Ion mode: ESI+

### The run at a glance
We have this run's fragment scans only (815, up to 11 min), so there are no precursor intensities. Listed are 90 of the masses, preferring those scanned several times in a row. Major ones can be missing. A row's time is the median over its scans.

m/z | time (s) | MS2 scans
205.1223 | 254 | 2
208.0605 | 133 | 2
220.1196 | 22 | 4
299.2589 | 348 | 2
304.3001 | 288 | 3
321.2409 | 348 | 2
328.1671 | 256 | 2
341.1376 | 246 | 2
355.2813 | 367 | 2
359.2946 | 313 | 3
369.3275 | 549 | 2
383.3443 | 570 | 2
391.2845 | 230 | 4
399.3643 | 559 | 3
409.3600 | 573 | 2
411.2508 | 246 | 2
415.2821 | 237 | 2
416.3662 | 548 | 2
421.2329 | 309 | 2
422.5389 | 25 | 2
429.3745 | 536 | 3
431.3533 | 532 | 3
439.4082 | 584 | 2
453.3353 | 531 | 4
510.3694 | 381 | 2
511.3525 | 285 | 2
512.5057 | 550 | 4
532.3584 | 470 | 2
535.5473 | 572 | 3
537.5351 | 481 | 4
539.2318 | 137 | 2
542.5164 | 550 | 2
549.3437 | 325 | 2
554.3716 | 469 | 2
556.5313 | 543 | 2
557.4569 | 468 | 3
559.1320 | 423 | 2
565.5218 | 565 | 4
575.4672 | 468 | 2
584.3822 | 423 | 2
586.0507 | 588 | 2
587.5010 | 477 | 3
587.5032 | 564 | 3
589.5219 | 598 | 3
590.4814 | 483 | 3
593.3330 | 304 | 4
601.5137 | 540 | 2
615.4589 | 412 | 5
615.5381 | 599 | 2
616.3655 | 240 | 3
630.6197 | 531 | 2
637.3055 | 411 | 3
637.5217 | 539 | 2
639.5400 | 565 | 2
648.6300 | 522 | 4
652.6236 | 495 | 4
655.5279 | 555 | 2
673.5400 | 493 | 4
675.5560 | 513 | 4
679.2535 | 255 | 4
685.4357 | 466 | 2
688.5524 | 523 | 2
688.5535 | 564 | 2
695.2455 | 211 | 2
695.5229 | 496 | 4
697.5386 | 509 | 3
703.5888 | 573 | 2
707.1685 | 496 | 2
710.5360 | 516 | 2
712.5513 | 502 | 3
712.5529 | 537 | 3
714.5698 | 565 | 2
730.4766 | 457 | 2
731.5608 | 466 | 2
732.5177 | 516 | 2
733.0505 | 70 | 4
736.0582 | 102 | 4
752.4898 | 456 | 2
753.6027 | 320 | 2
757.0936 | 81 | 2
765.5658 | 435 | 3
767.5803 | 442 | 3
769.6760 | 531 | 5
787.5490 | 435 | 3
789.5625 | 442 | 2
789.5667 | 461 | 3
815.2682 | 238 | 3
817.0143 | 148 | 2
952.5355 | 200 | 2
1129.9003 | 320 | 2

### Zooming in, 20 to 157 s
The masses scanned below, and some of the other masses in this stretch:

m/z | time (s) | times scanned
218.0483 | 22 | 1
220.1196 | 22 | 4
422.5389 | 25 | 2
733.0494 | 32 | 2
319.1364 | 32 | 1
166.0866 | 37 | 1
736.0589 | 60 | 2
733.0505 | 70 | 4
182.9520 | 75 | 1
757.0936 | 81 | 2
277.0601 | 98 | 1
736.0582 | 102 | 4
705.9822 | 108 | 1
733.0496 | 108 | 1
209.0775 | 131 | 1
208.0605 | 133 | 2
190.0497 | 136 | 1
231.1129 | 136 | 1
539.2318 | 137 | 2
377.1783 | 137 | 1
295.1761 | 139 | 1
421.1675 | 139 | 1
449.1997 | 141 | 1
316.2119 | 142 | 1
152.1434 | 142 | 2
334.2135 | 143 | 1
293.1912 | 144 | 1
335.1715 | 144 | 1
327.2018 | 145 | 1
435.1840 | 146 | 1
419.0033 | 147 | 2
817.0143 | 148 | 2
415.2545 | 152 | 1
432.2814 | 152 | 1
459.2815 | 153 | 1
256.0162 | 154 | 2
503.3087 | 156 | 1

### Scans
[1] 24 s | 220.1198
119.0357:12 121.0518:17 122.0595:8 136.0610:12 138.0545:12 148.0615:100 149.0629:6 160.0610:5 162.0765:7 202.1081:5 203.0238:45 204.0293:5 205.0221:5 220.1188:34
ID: Tentatively Zeatin, CC(=CCNc1nc[nH]c2ncnc1-2)CO or a related isomer (C10H13N5O, [M+H]+). Estimated probability 0.55. Class: Imidazopyrimidines. This scan alone may not settle the call.
Assigned peaks: 119.0357 = C5H3N4+; 121.0518 = C5H5N4+; 122.0595 = C7H8NO+; 138.0545 = C5H6N4O+•; 148.0615 = C6H6N5+; 160.0610 = C7H6N5+; 202.1081 = C10H12N5+; 220.1188 = C10H14N5O+ (precursor)
Chance of each structure for C10H13N5O [M+H]+: 3-ethyl-1-(7H-purin-6-yl)azetidin-3-ol, CCC1(O)CN(c2ncnc3nc[nH]c23)C1 (0.11); Zeatin, CC(=CCNc1nc[nH]c2ncnc1-2)CO (0.11); CC1(C)OC1CNc1ncnc2nc[nH]c12 (in silico) (0.03); not listed (0.75)

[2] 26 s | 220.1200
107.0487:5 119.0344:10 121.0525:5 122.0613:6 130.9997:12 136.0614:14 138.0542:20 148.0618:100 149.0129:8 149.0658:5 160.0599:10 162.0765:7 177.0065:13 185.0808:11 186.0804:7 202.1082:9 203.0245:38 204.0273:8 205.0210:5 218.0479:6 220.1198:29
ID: Tentatively Zeatin, CC(=CCNc1nc[nH]c2ncnc1-2)CO or a related isomer (C10H13N5O, [M+H]+). Estimated probability 0.54. Class: Imidazopyrimidines. This scan alone may not settle the call.
Assigned peaks: 107.0487 = C7H7O+; 119.0344 = C5H3N4+; 136.0614 = C5H6N5+; 138.0542 = C5H6N4O+•; 148.0618 = C6H6N5+; 202.1082 = C10H12N5+; 220.1198 = C10H14N5O+ (precursor)
Chance of each structure for C10H13N5O [M+H]+: 3-ethyl-1-(7H-purin-6-yl)azetidin-3-ol, CCC1(O)CN(c2ncnc3nc[nH]c23)C1 (0.11); Zeatin, CC(=CCNc1nc[nH]c2ncnc1-2)CO (0.11); CC1(C)OC1CNc1ncnc2nc[nH]c12 (in silico) (0.03); not listed (0.75)

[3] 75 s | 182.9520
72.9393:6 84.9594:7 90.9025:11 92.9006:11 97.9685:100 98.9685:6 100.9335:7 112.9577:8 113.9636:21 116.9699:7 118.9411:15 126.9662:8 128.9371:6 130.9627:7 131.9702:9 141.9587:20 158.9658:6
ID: Likely inorganic or metal-containing ion. Estimated probability 0.80.

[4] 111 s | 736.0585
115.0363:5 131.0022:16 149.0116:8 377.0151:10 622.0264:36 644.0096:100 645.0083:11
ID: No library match. Formula candidates: C20H28NNaO25P+ 0.12.

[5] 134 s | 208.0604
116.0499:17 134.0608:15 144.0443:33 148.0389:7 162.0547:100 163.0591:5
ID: C10H10NO4+; most likely C10H9NO4 as [M+H]+. No structure assigned. Estimated probability 1.00. Class: Indoles and derivatives.
Assigned peaks: 116.0499 = C8H6N+; 134.0608 = C8H8NO+; 144.0443 = C9H6NO+; 148.0389 = C8H6NO2+; 162.0547 = C9H8NO2+
Chance of each structure for C10H9NO4 [M+H]+: 2-(7-hydroxy-2-oxo-1,3-dihydroindol-3-yl)acetic acid, O=C(O)CC1C(=O)Nc2c(O)cccc21 (0.14); 2-(6-hydroxy-2-oxo-1,3-dihydroindol-3-yl)acetic acid, O=C(O)CC1C(=O)Nc2cc(O)ccc21 (0.05); 2-(5-hydroxy-2-oxo-1,3-dihydroindol-3-yl)acetic acid, O=C(O)CC1C(=O)Nc2ccc(O)cc21 (in silico) (0.03); not listed (0.78)

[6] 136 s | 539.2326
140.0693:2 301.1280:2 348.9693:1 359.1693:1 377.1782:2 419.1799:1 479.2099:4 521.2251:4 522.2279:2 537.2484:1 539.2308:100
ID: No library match. Formula candidates: C28H35N4O5S+ 0.12. Losses from the precursor: C2H4O2 to 479.2099, C6H10O5 to 377.1782, C6H12O6 to 359.1693.

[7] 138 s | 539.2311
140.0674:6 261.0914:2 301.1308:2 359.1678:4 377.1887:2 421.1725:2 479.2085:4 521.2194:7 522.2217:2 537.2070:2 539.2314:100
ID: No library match. No confident formula. Losses from the precursor: H2O to 521.2194, C2H4O2 to 479.2085, C6H12O6 to 359.1678.

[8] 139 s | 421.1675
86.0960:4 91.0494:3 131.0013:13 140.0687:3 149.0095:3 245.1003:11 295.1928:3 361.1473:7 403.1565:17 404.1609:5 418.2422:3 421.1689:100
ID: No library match. Formula candidates: C20H23F2N4O4+ 0.39. Losses from the precursor: H2O to 403.1565, C2H4O2 to 361.1473. Fragments with one fitting formula: 86.0960 C5H12N+. Often a marker: 86.0960 (leucine or isoleucine immonium); isomers are possible.

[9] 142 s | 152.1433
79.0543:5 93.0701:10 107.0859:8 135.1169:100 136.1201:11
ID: Ion formula C10H18N+; adduct and structure open. Estimated probability 1.00. Class: Organonitrogen compounds.
Assigned peaks: 79.0543 = C6H7+; 93.0701 = C7H9+; 107.0859 = C8H11+; 135.1169 = C10H15+

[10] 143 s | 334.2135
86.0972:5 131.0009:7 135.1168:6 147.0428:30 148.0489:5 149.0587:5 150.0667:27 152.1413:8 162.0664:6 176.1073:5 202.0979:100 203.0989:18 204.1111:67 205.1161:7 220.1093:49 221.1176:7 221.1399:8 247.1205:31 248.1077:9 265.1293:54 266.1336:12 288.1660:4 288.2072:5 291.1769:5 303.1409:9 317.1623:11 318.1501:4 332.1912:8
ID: C18H28N3O3+; most likely C18H27N3O3 as [M+H]+. No structure assigned. This scan alone may not settle the call. Estimated probability 0.88.
Assigned peaks: 86.0972 = C5H12N+; 135.1168 = C10H15+; 147.0428 = C7H5N3O+•; 150.0667 = C7H8N3O+; 162.0664 = C8H8N3O+; 176.1073 = C11H14NO+; 202.0979 = C11H12N3O+; 220.1093 = C11H14N3O2+; 221.1176 = C13H17O3+; 247.1205 = C14H17NO3+•; 288.2072 = C17H26N3O+
Chance of each structure for C18H27N3O3 [M+H]+: CC(=O)NCCCCNCCCNC(=O)C=Cc1ccc(O)cc1 (in silico) (0.13); CC(=O)NCCCNCCCCNC(=O)C=Cc1ccc(O)cc1 (in silico) (0.06); not listed (0.81)

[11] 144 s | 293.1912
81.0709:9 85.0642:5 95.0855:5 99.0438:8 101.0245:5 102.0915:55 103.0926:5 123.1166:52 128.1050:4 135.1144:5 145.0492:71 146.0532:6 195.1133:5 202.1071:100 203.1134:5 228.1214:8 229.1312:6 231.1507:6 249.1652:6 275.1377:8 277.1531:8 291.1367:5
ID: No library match. No confident formula. Fragments with one fitting formula: 123.1166 C9H15+, 102.0915 C5H12NO+, 95.0855 C7H11+.

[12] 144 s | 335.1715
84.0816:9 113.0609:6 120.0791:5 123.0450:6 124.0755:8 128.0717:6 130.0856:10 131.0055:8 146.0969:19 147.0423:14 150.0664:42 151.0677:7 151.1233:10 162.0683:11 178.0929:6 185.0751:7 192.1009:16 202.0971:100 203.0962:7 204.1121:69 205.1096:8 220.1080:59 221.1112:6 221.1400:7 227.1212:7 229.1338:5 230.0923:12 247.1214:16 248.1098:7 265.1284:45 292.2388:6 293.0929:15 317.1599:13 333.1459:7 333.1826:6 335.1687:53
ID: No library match. No confident formula. Losses from the precursor: H2O to 317.1599. Fragments with one fitting formula: 151.1233 C9H15N2+, 146.0969 C10H12N+, 123.0450 C7H7O2+, 84.0816 C5H10N+.

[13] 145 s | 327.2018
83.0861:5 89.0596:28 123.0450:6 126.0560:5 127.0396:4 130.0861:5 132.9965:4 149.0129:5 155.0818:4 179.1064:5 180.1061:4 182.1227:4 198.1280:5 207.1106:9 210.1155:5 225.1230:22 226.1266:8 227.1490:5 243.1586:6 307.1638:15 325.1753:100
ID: Ion formula C14H31O8+; adduct and structure open. This scan alone may not settle the call. Some main peaks are unassigned, so the spectrum may be mixed.

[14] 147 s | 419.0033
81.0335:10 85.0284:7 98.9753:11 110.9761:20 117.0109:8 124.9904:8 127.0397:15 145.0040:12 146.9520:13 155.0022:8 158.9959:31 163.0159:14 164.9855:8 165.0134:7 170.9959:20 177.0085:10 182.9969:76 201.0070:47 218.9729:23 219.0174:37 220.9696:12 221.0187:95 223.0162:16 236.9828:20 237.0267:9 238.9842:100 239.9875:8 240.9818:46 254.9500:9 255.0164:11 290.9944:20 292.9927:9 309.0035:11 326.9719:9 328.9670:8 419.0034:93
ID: [M+Na]+ of C12H19Cl3O8; probably Sucralose, OCC1OC(OC2(CCl)OC(CCl)C(O)C2O)C(O)C(O)C1Cl or a near isomer. Estimated probability 0.84. Class: Organooxygen compounds.
Assigned peaks: 81.0335 = C5H5O+; 85.0284 = C4H5O2+; 110.9761 = C3H5Cl2+; 117.0109 = C5H6ClO+; 127.0397 = C6H7O3+; 155.0022 = C5H9Cl2O+; 164.9855 = C4H8Cl2NaO+; 221.0187 = C6H11ClNaO5+; 223.0162 = C11H8ClO3+; 238.9842 = C6H10Cl2NaO4+; 240.9818 = C11H7Cl2O2+; 255.0164 = C7H14Cl2NaO4+; 290.9944 = C9H14Cl3O4+; 419.0034 = C12H19Cl3NaO8+ (precursor)
Chance of each structure for C12H19Cl3O8 [M+Na]+: Sucralose, OCC1OC(OC2(CCl)OC(CCl)C(O)C2O)C(O)C(O)C1Cl (0.31); OC1C(CCl)OC(OC2(CCl)OC(CCl)C(O)C2O)C(O)C1O (0.18); OCC1OC(CCl)(OC2OC(CCl)C(Cl)C(O)C2O)C(O)C1O (0.12); OCC1(OC2OC(CCl)C(Cl)C(O)C2O)OC(CCl)C(O)C1O (0.11); CC1(OC2OC(CO)C(Cl)C(O)C2O)OC(C(Cl)Cl)C(O)C1O (0.08); not listed (0.20)

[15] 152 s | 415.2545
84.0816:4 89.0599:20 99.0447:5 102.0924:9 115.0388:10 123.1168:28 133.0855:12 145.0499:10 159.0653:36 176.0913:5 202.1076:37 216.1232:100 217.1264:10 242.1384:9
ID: Ion formula C18H39O10+; adduct and structure open. Some main peaks are unassigned, so the spectrum may be mixed.

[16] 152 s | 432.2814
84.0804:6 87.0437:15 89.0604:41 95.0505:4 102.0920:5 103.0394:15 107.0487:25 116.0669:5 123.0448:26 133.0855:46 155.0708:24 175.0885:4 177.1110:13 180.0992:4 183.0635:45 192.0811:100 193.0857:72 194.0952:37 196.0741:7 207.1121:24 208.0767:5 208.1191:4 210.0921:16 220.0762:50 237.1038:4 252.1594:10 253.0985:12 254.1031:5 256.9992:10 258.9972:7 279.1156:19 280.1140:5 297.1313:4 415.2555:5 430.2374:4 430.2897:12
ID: Ion formula C18H42NO10+; adduct and structure open. This scan alone may not settle the call.

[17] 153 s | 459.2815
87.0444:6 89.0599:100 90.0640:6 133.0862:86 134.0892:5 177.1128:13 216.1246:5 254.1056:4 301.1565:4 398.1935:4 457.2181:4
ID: [M+H]+ of C20H42O11, probably decaethylene glycol, OCCOCCOCCOCCOCCOCCOCCOCCOCCOCCO. Estimated probability 0.84. Class: Organooxygen compounds.
Assigned peaks: 87.0444 = C4H7O2+; 89.0599 = C4H9O2+; 133.0862 = C6H13O3+; 177.1128 = C8H17O4+
Chance of each structure for C20H42O11 [M+H]+: decaethylene glycol, OCCOCCOCCOCCOCCOCCOCCOCCOCCOCCO (0.84); not listed (0.16)

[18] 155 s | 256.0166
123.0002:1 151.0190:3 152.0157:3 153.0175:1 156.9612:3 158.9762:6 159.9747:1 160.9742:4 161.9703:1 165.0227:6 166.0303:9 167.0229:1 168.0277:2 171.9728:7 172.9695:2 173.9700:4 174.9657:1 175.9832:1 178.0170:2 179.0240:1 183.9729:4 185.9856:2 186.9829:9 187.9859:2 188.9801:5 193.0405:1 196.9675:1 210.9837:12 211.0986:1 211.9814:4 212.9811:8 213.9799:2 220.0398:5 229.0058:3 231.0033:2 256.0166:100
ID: Putatively lamotrigine (C9H7Cl2N5, [M+H]+): Nc1nnc(-c2cccc(Cl)c2Cl)c(N)n1.
Assigned peaks: 166.0303 = C8H7ClN2+•; 171.9728 = C7H4Cl2N+; 178.0170 = C8H5ClN3+; 186.9829 = C7H5Cl2N2+; 196.9675 = C8H3Cl2N2+; 213.9799 = C7H4Cl2N4+•; 220.0398 = C9H7ClN5+; 256.0166 = C9H8Cl2N5+ (precursor)

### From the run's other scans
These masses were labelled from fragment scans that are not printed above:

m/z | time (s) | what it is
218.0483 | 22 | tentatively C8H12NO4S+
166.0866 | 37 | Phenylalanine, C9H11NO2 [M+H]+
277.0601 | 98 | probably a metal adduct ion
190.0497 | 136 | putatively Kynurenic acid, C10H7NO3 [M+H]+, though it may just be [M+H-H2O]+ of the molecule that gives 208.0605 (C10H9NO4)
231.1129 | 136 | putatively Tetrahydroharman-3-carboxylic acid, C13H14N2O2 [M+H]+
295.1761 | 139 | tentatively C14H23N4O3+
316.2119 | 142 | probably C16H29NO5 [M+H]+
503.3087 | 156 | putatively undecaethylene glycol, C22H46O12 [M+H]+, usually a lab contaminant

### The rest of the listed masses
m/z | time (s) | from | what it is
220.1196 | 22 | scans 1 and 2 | tentatively Zeatin or an isomer, C10H13N5O [M+H]+
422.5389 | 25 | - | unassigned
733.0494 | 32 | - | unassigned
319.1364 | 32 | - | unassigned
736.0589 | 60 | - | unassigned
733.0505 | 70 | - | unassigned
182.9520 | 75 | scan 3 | probably an inorganic or metal-containing ion
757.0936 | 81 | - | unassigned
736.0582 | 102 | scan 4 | unassigned
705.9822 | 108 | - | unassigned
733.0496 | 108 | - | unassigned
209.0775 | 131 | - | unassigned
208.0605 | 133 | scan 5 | probably C10H9NO4 [M+H]+
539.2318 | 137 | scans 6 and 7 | unassigned
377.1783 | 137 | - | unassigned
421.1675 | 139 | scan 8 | unassigned
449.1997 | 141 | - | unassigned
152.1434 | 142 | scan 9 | C10H18N+
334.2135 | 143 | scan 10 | probably C18H27N3O3 [M+H]+
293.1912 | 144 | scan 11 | unassigned
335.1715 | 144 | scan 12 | unassigned
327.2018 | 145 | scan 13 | probably C14H31O8+ (the spectrum may be mixed)
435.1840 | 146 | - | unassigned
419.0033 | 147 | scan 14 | likely Sucralose or an isomer, C12H19Cl3O8 [M+Na]+
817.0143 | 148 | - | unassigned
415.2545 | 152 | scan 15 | probably C18H39O10+ (the spectrum may be mixed)
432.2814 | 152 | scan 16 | probably C18H42NO10+
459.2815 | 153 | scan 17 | likely decaethylene glycol, C20H42O11 [M+H]+, usually a lab contaminant
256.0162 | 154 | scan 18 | putatively lamotrigine, C9H7Cl2N5 [M+H]+